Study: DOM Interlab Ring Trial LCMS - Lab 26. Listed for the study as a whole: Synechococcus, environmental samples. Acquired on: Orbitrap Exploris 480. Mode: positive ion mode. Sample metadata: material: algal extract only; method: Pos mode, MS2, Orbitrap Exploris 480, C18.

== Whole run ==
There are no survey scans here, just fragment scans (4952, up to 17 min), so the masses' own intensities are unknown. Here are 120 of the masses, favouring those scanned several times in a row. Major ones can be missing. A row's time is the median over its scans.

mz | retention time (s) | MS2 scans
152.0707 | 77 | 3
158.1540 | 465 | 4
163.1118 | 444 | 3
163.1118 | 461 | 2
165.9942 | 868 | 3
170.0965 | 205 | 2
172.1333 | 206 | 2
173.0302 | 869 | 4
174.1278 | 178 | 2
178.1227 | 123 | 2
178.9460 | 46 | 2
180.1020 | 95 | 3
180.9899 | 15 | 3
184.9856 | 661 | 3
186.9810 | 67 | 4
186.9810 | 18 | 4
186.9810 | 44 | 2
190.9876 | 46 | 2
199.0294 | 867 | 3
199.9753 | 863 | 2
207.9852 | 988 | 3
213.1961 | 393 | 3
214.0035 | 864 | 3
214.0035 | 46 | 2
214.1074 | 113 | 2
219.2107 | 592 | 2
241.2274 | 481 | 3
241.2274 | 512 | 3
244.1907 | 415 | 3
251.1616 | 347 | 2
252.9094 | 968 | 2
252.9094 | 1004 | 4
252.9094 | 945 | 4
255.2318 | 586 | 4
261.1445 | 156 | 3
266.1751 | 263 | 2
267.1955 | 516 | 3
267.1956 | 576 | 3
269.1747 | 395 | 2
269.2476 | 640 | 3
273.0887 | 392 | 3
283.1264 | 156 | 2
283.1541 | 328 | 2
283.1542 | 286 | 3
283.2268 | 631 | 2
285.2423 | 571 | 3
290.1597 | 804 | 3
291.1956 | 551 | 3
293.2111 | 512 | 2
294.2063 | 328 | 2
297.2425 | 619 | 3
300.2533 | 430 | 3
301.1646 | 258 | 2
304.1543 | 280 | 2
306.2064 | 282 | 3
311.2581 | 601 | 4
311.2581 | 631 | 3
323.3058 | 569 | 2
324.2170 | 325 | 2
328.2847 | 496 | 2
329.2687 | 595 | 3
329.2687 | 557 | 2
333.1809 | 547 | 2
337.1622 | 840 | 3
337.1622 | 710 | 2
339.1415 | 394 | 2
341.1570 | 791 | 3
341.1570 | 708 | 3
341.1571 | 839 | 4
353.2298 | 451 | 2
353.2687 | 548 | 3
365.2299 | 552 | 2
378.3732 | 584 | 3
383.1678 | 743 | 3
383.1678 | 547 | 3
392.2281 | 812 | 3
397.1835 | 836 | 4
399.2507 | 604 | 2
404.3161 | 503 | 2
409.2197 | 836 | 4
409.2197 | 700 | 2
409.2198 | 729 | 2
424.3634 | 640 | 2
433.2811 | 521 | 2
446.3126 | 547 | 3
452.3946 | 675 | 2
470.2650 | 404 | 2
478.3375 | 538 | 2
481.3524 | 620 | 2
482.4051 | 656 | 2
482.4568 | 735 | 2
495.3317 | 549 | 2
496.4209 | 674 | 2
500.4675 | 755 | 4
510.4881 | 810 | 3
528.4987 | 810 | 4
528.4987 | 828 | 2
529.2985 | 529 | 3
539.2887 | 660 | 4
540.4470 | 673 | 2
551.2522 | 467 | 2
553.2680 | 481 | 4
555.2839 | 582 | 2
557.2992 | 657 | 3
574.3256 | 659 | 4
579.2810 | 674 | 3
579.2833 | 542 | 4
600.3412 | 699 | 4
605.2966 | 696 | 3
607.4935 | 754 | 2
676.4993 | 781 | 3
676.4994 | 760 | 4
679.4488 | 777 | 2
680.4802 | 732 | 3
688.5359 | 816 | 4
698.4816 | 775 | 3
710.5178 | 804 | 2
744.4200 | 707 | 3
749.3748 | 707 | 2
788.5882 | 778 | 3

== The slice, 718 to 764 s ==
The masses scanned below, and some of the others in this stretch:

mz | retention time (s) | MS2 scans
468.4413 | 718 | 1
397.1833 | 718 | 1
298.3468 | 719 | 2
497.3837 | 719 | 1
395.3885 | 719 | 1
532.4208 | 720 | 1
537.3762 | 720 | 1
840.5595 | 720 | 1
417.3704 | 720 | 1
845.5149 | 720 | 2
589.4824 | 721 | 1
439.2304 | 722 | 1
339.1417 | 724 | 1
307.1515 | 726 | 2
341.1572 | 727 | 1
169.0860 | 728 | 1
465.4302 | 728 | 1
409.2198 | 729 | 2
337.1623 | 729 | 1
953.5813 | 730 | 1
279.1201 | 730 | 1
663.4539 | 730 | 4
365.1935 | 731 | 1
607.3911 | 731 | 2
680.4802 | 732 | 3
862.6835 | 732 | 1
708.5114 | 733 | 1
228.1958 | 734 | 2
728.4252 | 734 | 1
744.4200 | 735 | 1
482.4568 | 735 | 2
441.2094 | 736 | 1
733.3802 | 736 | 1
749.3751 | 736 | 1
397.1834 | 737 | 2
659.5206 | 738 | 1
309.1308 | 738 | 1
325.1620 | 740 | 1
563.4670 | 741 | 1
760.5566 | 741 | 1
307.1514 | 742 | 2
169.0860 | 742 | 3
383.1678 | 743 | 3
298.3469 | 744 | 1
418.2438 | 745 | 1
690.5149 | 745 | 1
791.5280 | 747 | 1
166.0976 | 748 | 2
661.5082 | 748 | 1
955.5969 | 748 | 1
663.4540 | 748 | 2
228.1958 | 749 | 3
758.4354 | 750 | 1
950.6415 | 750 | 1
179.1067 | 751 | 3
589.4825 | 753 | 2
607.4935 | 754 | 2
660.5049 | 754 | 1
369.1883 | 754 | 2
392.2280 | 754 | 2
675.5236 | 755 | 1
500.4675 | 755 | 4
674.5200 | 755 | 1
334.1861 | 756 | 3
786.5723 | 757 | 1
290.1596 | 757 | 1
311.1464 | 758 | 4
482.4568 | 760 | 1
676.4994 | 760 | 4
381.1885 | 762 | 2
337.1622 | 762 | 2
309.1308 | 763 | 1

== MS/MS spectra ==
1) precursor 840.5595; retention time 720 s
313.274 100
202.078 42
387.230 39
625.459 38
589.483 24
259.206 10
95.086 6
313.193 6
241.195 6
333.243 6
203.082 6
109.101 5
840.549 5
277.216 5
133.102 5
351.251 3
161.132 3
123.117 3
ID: By mass alone: 109.101 C8H13+, 95.086 C7H11+. No formula scored well. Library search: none.

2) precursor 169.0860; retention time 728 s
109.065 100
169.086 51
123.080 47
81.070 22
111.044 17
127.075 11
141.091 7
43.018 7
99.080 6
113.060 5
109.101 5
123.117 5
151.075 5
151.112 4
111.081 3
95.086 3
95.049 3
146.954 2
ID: C9H13O3+; most likely C9H12O3 as [M+H]+. No structure assigned. Confidence 0.83.
Assigned peaks:
43.018 C2H3O+
81.070 C6H9+
99.080 C6H11O+
109.065 C7H9O+
111.044 C6H7O2+
113.060 C6H9O2+
123.080 C8H11O+
127.075 C7H11O2+
141.091 C8H13O2+
151.075 C9H11O2+
169.086 C9H13O3+ precursor
Ranked candidates for C9H12O3 [M+H]+:
27% 3-methyl-2-(3-oxobutyl)-2H-furan-5-one, CC(=O)CCC1OC(=O)C=C1C
14% 3,5-dimethyl-5-(2-oxopropyl)furan-2-one, CC(=O)CC1(C)C=C(C)C(=O)O1
5% CC(=O)CCC1=C(C)COC1=O (in silico)
54% other

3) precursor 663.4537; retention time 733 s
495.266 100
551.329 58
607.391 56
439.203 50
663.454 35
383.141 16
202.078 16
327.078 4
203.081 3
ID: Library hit: Tris(2,4-di-tert-butylphenyl)phosphate; C42H63O4P; [M+H]+; CC(C)(C)c1ccc(OP(=O)(Oc2ccc(C(C)(C)C)cc2C(C)(C)C)Oc2ccc(C(C)(C)C)cc2C(C)(C)C)c(C(C)(C)C)c1. A positional isomer or stereoisomer could give the same spectrum.
Assigned peaks:
383.141 C22H24O4P+
439.203 C26H32O4P+
495.266 C30H40O4P+
551.329 C34H48O4P+
607.391 C38H56O4P+
663.454 C42H64O4P+ precursor

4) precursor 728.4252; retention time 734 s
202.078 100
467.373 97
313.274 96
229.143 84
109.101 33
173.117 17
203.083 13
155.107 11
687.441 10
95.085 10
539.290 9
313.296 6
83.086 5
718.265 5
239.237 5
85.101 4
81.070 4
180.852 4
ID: Tentatively the lipid SQDG 25:1;O (C34H62O13S, [M+NH4]+). Confidence 0.80.
Assigned peaks:
83.086 C6H11+
85.101 C6H13+
95.085 C7H11+
109.101 C8H13+
155.107 C9H15O2+
173.117 C9H17O3+
229.143 C12H21O4+
239.237 C16H31O+
313.274 C19H37O3+
467.373 C28H51O5+

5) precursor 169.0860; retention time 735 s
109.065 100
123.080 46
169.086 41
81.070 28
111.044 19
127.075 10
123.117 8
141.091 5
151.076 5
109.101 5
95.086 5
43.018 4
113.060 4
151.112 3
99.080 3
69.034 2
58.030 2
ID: C9H13O3+; most likely C9H12O3 as [M+H]+. No structure assigned. Confidence 0.83.
Assigned peaks:
43.018 C2H3O+
81.070 C6H9+
95.086 C7H11+
109.065 C7H9O+
111.044 C6H7O2+
123.080 C8H11O+
127.075 C7H11O2+
141.091 C8H13O2+
151.076 C9H11O2+
169.086 C9H13O3+ precursor
Ranked candidates for C9H12O3 [M+H]+:
27% 3-methyl-2-(3-oxobutyl)-2H-furan-5-one, CC(=O)CCC1OC(=O)C=C1C
14% 3,5-dimethyl-5-(2-oxopropyl)furan-2-one, CC(=O)CC1(C)C=C(C)C(=O)O1
5% CC(=O)CCC1=C(C)COC1=O (in silico)
54% other

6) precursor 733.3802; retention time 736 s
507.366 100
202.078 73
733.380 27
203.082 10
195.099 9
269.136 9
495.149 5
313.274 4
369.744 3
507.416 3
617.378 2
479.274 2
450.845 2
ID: Comes out with scan 4, and together they fit one molecule, C34H62O13S, as [M+NH4]+ there and [M+Na]+ here. Tentatively the lipid SQDG 25:1;O (C34H62O13S, [M+Na]+). This ion alone may not settle the call. Confidence 0.77.
Assigned peaks:
195.099 C9H16NaO3+
313.274 C19H37O3+
507.366 C28H52NaO6+
733.380 C34H62NaO13S+ precursor

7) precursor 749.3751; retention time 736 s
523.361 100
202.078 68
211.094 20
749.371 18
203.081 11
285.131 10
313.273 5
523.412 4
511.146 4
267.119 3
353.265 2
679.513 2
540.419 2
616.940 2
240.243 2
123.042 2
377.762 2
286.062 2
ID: C34H62NaO14S+; most likely C34H62O14S as [M+Na]+. No structure assigned. Confidence 0.77. Likely class: Glycerolipids. This ion alone may not settle the call.
Assigned peaks:
211.094 C9H16NaO4+
313.273 C19H37O3+
511.146 C18H32NaO13S+
523.361 C28H52NaO7+
749.371 C34H62NaO14S+ precursor

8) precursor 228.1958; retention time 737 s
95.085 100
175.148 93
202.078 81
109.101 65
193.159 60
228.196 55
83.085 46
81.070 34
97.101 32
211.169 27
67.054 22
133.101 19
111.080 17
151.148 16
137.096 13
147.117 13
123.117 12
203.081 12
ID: Composition C13H26NO2+; not identified further. Confidence 1.00.
Assigned peaks:
67.054 C5H7+
81.070 C6H9+
83.085 C6H11+
95.085 C7H11+
97.101 C7H13+
109.101 C8H13+
111.080 C7H11O+
123.117 C9H15+
133.101 C10H13+
147.117 C11H15+
151.148 C11H19+
175.148 C13H19+
193.159 C13H21O+
211.169 C13H23O2+
228.196 C13H26NO2+ precursor

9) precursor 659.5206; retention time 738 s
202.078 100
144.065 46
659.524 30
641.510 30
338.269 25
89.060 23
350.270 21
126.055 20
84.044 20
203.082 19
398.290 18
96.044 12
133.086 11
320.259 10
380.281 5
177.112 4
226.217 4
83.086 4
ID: Losses from the precursor: H2O to 641.510. By mass alone: 144.065 C6H10NO3+, 133.086 C6H13O3+, 126.055 C6H8NO2+, 96.044 C5H6NO+, 89.060 C4H9O2+, 84.044 C4H6NO+. Possible markers: 89.060 (polyethylene glycol unit), 84.044 (glutamate or glutamine fragment). No formula scored well. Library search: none.

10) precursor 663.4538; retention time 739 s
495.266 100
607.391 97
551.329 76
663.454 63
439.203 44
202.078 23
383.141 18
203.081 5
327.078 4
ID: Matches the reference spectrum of Tris(2,4-di-tert-butylphenyl)phosphate. Formula C42H63O4P, ion [M+H]+, structure C(C)(C)(C)c1cc(C(C)(C)C)ccc1OP(=O)(Oc1ccc(C(C)(C)C)cc1C(C)(C)C)Oc1ccc(C(C)(C)C)cc1C(C)(C)C.
Assigned peaks:
383.141 C22H24O4P+
439.203 C26H32O4P+
495.266 C30H40O4P+
551.329 C34H48O4P+
607.391 C38H56O4P+
663.454 C42H64O4P+ precursor

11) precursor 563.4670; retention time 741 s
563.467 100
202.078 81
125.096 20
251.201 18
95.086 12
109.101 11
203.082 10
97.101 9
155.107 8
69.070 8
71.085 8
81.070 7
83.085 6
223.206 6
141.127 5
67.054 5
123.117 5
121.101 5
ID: Best ion formula, uncertain: C35H63O5+.

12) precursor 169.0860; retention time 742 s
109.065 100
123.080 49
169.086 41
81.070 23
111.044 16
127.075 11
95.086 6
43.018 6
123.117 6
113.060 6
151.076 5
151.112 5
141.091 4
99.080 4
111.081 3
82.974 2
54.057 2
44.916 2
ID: C9H13O3+; most likely C9H12O3 as [M+H]+. No structure assigned. Confidence 0.83.
Assigned peaks:
43.018 C2H3O+
81.070 C6H9+
95.086 C7H11+
99.080 C6H11O+
109.065 C7H9O+
111.044 C6H7O2+
113.060 C6H9O2+
123.080 C8H11O+
127.075 C7H11O2+
141.091 C8H13O2+
151.076 C9H11O2+
169.086 C9H13O3+ precursor
Ranked candidates for C9H12O3 [M+H]+:
27% 3-methyl-2-(3-oxobutyl)-2H-furan-5-one, CC(=O)CCC1OC(=O)C=C1C
14% 3,5-dimethyl-5-(2-oxopropyl)furan-2-one, CC(=O)CC1(C)C=C(C)C(=O)O1
5% CC(=O)CCC1=C(C)COC1=O (in silico)
54% other

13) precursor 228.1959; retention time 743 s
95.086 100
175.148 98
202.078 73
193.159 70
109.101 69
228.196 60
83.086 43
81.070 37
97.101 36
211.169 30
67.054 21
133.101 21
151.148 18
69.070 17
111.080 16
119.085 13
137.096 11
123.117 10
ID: Composition C13H26NO2+; not identified further. Confidence 1.00.
Assigned peaks:
67.054 C5H7+
69.070 C5H9+
81.070 C6H9+
83.086 C6H11+
95.086 C7H11+
97.101 C7H13+
109.101 C8H13+
111.080 C7H11O+
119.085 C9H11+
123.117 C9H15+
133.101 C10H13+
151.148 C11H19+
175.148 C13H19+
193.159 C13H21O+
211.169 C13H23O2+
228.196 C13H26NO2+ precursor

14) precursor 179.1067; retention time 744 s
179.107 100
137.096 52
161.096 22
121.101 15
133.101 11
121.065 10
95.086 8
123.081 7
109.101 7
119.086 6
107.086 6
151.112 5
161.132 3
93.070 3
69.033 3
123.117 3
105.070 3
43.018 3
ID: Composition C11H15O2+; not identified further. Confidence 1.00.
Assigned peaks:
43.018 C2H3O+
69.033 C4H5O+
93.070 C7H9+
95.086 C7H11+
105.070 C8H9+
107.086 C8H11+
109.101 C8H13+
119.086 C9H11+
121.065 C8H9O+
121.101 C9H13+
123.081 C8H11O+
123.117 C9H15+
133.101 C10H13+
137.096 C9H13O+
151.112 C10H15O+
161.096 C11H13O+
179.107 C11H15O2+ precursor

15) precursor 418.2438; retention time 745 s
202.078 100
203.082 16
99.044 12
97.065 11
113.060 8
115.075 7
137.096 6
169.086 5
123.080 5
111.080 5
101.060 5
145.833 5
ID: Best ion formula, uncertain: C20H36NO8+. This ion alone may not settle the call. Confidence 0.61.
Assigned peaks:
97.065 C6H9O+
99.044 C5H7O2+
101.060 C5H9O2+
111.080 C7H11O+
113.060 C6H9O2+
115.075 C6H11O2+
123.080 C8H11O+
137.096 C9H13O+
169.086 C9H13O3+

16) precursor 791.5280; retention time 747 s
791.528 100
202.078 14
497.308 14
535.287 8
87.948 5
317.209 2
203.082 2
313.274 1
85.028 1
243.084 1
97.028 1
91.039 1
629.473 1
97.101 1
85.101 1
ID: By mass alone: 97.028 C5H5O2+, 91.039 C3H7O3+, 85.028 C4H5O2+. No formula scored well. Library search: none.

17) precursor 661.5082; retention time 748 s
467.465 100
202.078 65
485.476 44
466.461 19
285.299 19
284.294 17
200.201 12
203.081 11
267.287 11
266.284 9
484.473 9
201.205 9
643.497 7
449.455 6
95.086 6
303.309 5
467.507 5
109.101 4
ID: Losses from the precursor: C6H8O6 to 485.476. By mass alone: 95.086 C7H11+. No formula scored well. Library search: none.

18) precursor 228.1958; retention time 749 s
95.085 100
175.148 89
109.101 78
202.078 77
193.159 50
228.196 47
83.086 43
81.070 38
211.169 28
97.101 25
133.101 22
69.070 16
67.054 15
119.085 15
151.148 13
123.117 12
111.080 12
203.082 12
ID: Composition C13H26NO2+; not identified further. Confidence 1.00.
Assigned peaks:
67.054 C5H7+
69.070 C5H9+
81.070 C6H9+
83.086 C6H11+
95.085 C7H11+
97.101 C7H13+
109.101 C8H13+
111.080 C7H11O+
119.085 C9H11+
123.117 C9H15+
133.101 C10H13+
151.148 C11H19+
175.148 C13H19+
193.159 C13H21O+
211.169 C13H23O2+
228.196 C13H26NO2+ precursor

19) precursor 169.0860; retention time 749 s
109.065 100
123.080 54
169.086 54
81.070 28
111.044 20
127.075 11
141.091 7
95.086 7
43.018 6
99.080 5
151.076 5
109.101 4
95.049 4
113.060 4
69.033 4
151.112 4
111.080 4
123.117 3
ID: C9H13O3+; most likely C9H12O3 as [M+H]+. No structure assigned. Confidence 0.83.
Assigned peaks:
43.018 C2H3O+
81.070 C6H9+
95.049 C6H7O+
95.086 C7H11+
99.080 C6H11O+
109.065 C7H9O+
111.044 C6H7O2+
113.060 C6H9O2+
123.080 C8H11O+
127.075 C7H11O2+
141.091 C8H13O2+
151.076 C9H11O2+
169.086 C9H13O3+ precursor
Ranked candidates for C9H12O3 [M+H]+:
27% 3-methyl-2-(3-oxobutyl)-2H-furan-5-one, CC(=O)CCC1OC(=O)C=C1C
14% 3,5-dimethyl-5-(2-oxopropyl)furan-2-one, CC(=O)CC1(C)C=C(C)C(=O)O1
5% CC(=O)CCC1=C(C)COC1=O (in silico)
54% other

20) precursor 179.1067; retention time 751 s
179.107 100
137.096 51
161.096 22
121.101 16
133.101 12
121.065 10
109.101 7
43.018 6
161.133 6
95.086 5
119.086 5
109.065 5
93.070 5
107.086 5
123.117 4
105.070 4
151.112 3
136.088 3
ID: Composition C11H15O2+; not identified further. Confidence 1.00.
Assigned peaks:
43.018 C2H3O+
93.070 C7H9+
95.086 C7H11+
105.070 C8H9+
107.086 C8H11+
109.065 C7H9O+
109.101 C8H13+
119.086 C9H11+
121.065 C8H9O+
121.101 C9H13+
123.117 C9H15+
133.101 C10H13+
137.096 C9H13O+
151.112 C10H15O+
161.096 C11H13O+
179.107 C11H15O2+ precursor

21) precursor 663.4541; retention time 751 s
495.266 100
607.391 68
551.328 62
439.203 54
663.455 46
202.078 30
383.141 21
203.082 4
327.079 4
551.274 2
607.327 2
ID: Putatively Tris(2,4-di-tert-butylphenyl)phosphate (C42H63O4P, [M+H]+): CC(C)(C)c1cc(C(C)(C)C)ccc1OP(=O)(Oc1ccc(C(C)(C)C)cc1C(C)(C)C)Oc1ccc(C(C)(C)C)cc1C(C)(C)C.
Assigned peaks:
383.141 C22H24O4P+
439.203 C26H32O4P+
495.266 C30H40O4P+
551.328 C34H48O4P+
607.391 C38H56O4P+
663.455 C42H64O4P+ precursor

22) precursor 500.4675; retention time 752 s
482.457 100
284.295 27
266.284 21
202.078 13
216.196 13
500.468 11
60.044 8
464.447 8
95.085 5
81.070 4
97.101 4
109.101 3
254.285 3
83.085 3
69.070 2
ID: Composition C30H62NO4+; not identified further. Confidence 1.00. Likely class: Sphingolipids.
Assigned peaks:
60.044 C2H6NO+
95.085 C7H11+
216.196 C12H26NO2+
266.284 C18H36N+
284.295 C18H38NO+
464.447 C30H58NO2+
482.457 C30H60NO3+
500.468 C30H62NO4+ precursor

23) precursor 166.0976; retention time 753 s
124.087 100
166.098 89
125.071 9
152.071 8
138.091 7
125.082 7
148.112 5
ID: C8H12N3O+; most likely C8H11N3O as [M+H]+. No structure assigned. Confidence 0.99.
Assigned peaks:
124.087 C6H10N3+
125.071 C6H9N2O+
166.098 C8H12N3O+ precursor
Ranked candidates for C8H11N3O [M+H]+:
8% N-(2,5-dimethylpyrimidin-4-yl)acetamide, CC(=O)Nc1nc(C)ncc1C (in silico)
6% N-(2,6-dimethylpyrimidin-4-yl)acetamide, CC(=O)Nc1cc(C)nc(C)n1 (in silico)
6% N-(4,6-dimethylpyrimidin-2-yl)acetamide, CC(=O)Nc1nc(C)cc(C)n1
80% other

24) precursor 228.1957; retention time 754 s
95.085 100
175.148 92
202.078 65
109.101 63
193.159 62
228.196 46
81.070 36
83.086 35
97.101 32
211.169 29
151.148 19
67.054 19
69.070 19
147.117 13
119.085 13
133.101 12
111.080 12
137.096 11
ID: Composition C13H26NO2+; not identified further. Confidence 1.00.
Assigned peaks:
67.054 C5H7+
69.070 C5H9+
81.070 C6H9+
83.086 C6H11+
95.085 C7H11+
97.101 C7H13+
109.101 C8H13+
111.080 C7H11O+
119.085 C9H11+
133.101 C10H13+
147.117 C11H15+
151.148 C11H19+
175.148 C13H19+
193.159 C13H21O+
211.169 C13H23O2+
228.196 C13H26NO2+ precursor

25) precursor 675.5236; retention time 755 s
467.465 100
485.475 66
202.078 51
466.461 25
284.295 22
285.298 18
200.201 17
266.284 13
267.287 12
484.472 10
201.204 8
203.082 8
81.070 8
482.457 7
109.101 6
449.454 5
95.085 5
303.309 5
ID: Composition C37H72NO9+; not identified further. The selected precursor is its M+1 isotope peak.

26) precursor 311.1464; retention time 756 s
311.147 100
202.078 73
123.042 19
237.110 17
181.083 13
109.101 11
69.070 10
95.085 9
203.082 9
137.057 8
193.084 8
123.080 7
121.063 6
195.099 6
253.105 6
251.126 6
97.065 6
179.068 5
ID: Best ion formula, uncertain: C14H24NaO6+. Confidence 0.65.
Assigned peaks:
69.070 C5H9+
95.085 C7H11+
97.065 C6H9O+
109.101 C8H13+
121.063 C6H10NaO+
123.042 C5H8NaO2+
123.080 C8H11O+
137.057 C6H10NaO2+
179.068 C8H12NaO3+
181.083 C8H14NaO3+
193.084 C9H14NaO3+
195.099 C9H16NaO3+
237.110 C11H18NaO4+
251.126 C12H20NaO4+
253.105 C11H18NaO5+
311.147 C14H24NaO6+ precursor

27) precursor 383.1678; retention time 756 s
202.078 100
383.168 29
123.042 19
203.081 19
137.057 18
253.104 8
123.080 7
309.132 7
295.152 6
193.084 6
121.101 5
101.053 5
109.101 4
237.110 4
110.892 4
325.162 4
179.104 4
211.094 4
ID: Candidate ion formulas, none certain: C17H28NaO8+, score 0.65. The first would be C17H28O8 as [M+Na]+. Assuming C17H28NaO8+: fragments: 309.132 C14H22NaO6+, 295.152 C14H24NaO5+, 253.104 C11H18NaO5+, 237.110 C11H18NaO4+, 193.084 C9H14NaO3+, 137.057 C6H10NaO2+, 123.080 C8H11O+, 123.042 C5H8NaO2+, 121.101 C9H13+, 109.101 C8H13+. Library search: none.

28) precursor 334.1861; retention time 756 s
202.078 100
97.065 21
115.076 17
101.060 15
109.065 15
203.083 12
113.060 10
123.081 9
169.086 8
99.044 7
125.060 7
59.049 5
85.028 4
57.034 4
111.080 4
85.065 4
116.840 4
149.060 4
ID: Best ion formula, uncertain: C15H28NO7+. This ion alone may not settle the call. Some main peaks are unassigned, so the spectrum may be mixed.

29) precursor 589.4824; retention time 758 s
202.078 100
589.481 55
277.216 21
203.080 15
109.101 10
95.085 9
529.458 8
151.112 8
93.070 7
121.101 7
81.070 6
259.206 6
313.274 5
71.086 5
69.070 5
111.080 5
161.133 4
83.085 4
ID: Composition C37H65O5+; not identified further. This ion alone may not settle the call.

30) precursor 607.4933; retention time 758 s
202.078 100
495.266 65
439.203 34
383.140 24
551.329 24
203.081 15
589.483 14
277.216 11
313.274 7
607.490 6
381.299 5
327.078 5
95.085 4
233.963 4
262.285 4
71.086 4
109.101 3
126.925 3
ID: Composition C37H67O6+; not identified further. Some main peaks are unassigned, so the spectrum may be mixed.

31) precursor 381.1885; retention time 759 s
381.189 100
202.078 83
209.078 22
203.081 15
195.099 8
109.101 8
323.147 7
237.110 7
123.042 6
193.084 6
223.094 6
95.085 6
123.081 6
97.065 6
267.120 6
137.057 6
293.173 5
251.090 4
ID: C18H30NaO7+; most likely C18H30O7 as [M+Na]+. No structure assigned.

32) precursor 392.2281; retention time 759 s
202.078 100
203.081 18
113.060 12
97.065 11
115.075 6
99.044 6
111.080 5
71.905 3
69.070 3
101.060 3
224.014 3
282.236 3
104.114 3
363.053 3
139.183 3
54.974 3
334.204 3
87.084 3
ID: Best ion formula, uncertain: C18H34NO8+. This ion alone may not settle the call. Confidence 0.73.
Assigned peaks:
97.065 C6H9O+
99.044 C5H7O2+
111.080 C7H11O+
113.060 C6H9O2+
115.075 C6H11O2+

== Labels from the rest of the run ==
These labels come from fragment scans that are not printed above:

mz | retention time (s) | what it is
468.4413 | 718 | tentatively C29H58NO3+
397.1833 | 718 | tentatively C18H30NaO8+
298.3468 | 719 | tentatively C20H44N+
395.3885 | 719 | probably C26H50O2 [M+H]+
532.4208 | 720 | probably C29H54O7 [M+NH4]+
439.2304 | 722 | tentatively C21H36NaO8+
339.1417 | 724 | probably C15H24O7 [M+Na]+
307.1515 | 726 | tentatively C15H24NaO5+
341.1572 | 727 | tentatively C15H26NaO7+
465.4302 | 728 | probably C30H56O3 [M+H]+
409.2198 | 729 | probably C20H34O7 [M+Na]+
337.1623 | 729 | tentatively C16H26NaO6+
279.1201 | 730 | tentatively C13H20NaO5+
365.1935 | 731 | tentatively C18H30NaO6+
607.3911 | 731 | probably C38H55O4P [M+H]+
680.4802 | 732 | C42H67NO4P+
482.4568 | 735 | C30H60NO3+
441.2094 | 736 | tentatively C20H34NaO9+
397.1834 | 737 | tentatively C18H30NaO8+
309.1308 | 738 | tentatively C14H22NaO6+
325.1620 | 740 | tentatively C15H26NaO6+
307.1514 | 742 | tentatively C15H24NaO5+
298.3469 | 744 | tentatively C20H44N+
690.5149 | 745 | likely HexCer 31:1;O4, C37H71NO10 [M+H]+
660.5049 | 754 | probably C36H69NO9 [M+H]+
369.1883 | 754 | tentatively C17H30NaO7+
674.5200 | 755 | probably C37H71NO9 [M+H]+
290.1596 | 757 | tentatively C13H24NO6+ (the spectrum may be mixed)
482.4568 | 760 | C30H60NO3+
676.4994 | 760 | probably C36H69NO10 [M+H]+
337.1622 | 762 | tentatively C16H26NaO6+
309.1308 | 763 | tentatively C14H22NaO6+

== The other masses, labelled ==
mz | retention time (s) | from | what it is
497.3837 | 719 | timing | probably [M+H-H2O]+ of the molecule that gives 532.4208 (C29H54O7)
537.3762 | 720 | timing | probably [M+Na]+ of the molecule that gives 532.4208 (C29H54O7)
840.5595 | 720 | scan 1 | not assigned
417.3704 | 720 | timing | probably [M+Na]+ of the molecule that gives 395.3885 (C26H50O2)
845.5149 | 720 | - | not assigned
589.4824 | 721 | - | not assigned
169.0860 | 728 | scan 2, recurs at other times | probably C9H12O3 [M+H]+ (perhaps background, or a peak's tail)
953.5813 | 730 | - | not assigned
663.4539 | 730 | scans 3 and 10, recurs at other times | putatively Tris(2,4-di-tert-butylphenyl)phosphate, C42H63O4P [M+H]+, usually a lab contaminant (perhaps background, or a peak's tail)
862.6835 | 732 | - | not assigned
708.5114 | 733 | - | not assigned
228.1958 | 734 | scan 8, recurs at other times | C13H26NO2+ (perhaps background, or a peak's tail)
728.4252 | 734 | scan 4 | tentatively SQDG 25:1;O, C34H62O13S [M+NH4]+
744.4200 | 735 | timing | probably [M+NH4]+ of the molecule that gives 749.3751 (C34H62O14S)
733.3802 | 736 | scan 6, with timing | probably [M+Na]+ of the molecule that gives 728.4252 (tentatively SQDG 25:1;O)
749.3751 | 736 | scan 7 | probably C34H62O14S [M+Na]+
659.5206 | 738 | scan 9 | not assigned
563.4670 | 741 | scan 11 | tentatively C35H63O5+
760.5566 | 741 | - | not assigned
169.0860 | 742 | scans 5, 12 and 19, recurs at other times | probably C9H12O3 [M+H]+ (perhaps background, or a peak's tail)
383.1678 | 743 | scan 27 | not assigned
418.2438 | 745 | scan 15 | tentatively C20H36NO8+
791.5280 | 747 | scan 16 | not assigned
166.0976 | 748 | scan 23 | probably C8H11N3O [M+H]+
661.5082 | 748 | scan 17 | not assigned
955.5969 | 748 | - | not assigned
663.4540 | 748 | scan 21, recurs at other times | putatively Tris(2,4-di-tert-butylphenyl)phosphate, C42H63O4P [M+H]+, usually a lab contaminant (perhaps background, or a peak's tail)
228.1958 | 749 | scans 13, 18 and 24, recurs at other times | C13H26NO2+ (perhaps background, or a peak's tail)
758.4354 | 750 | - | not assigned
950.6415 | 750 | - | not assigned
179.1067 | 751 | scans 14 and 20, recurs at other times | C11H15O2+ (perhaps background, or a peak's tail)
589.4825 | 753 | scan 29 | probably C37H65O5+
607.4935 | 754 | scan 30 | probably C37H67O6+ (the spectrum may be mixed)
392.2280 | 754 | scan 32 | tentatively C18H34NO8+
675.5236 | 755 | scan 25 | perhaps an isotope peak of C37H72NO9+
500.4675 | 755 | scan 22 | C30H62NO4+
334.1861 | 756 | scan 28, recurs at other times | tentatively C15H28NO7+ (the spectrum may be mixed) (perhaps background, or a peak's tail)
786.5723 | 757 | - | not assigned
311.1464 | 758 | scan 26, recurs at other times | tentatively C14H24NaO6+ (perhaps background, or a peak's tail)
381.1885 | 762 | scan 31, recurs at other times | probably C18H30O7 [M+Na]+ (perhaps background, or a peak's tail)

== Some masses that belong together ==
- At 719 s, 2 masses probably come from one molecule, C26H50O2: 395.3885 [M+H]+ and 417.3704 [M+Na]+.
- At 720 s, 3 masses probably come from one molecule, C29H54O7: 532.4208 [M+NH4]+, 537.3762 [M+Na]+ and 497.3837 [M+H-H2O]+.
- At 734 s, 2 masses probably come from one molecule, tentatively SQDG 25:1;O (C34H62O13S): 728.4252 [M+NH4]+ and 733.3802 [M+Na]+.
- At 736 s, 2 masses probably come from one molecule, C34H62O14S: 749.3751 [M+Na]+ and 744.4200 [M+NH4]+.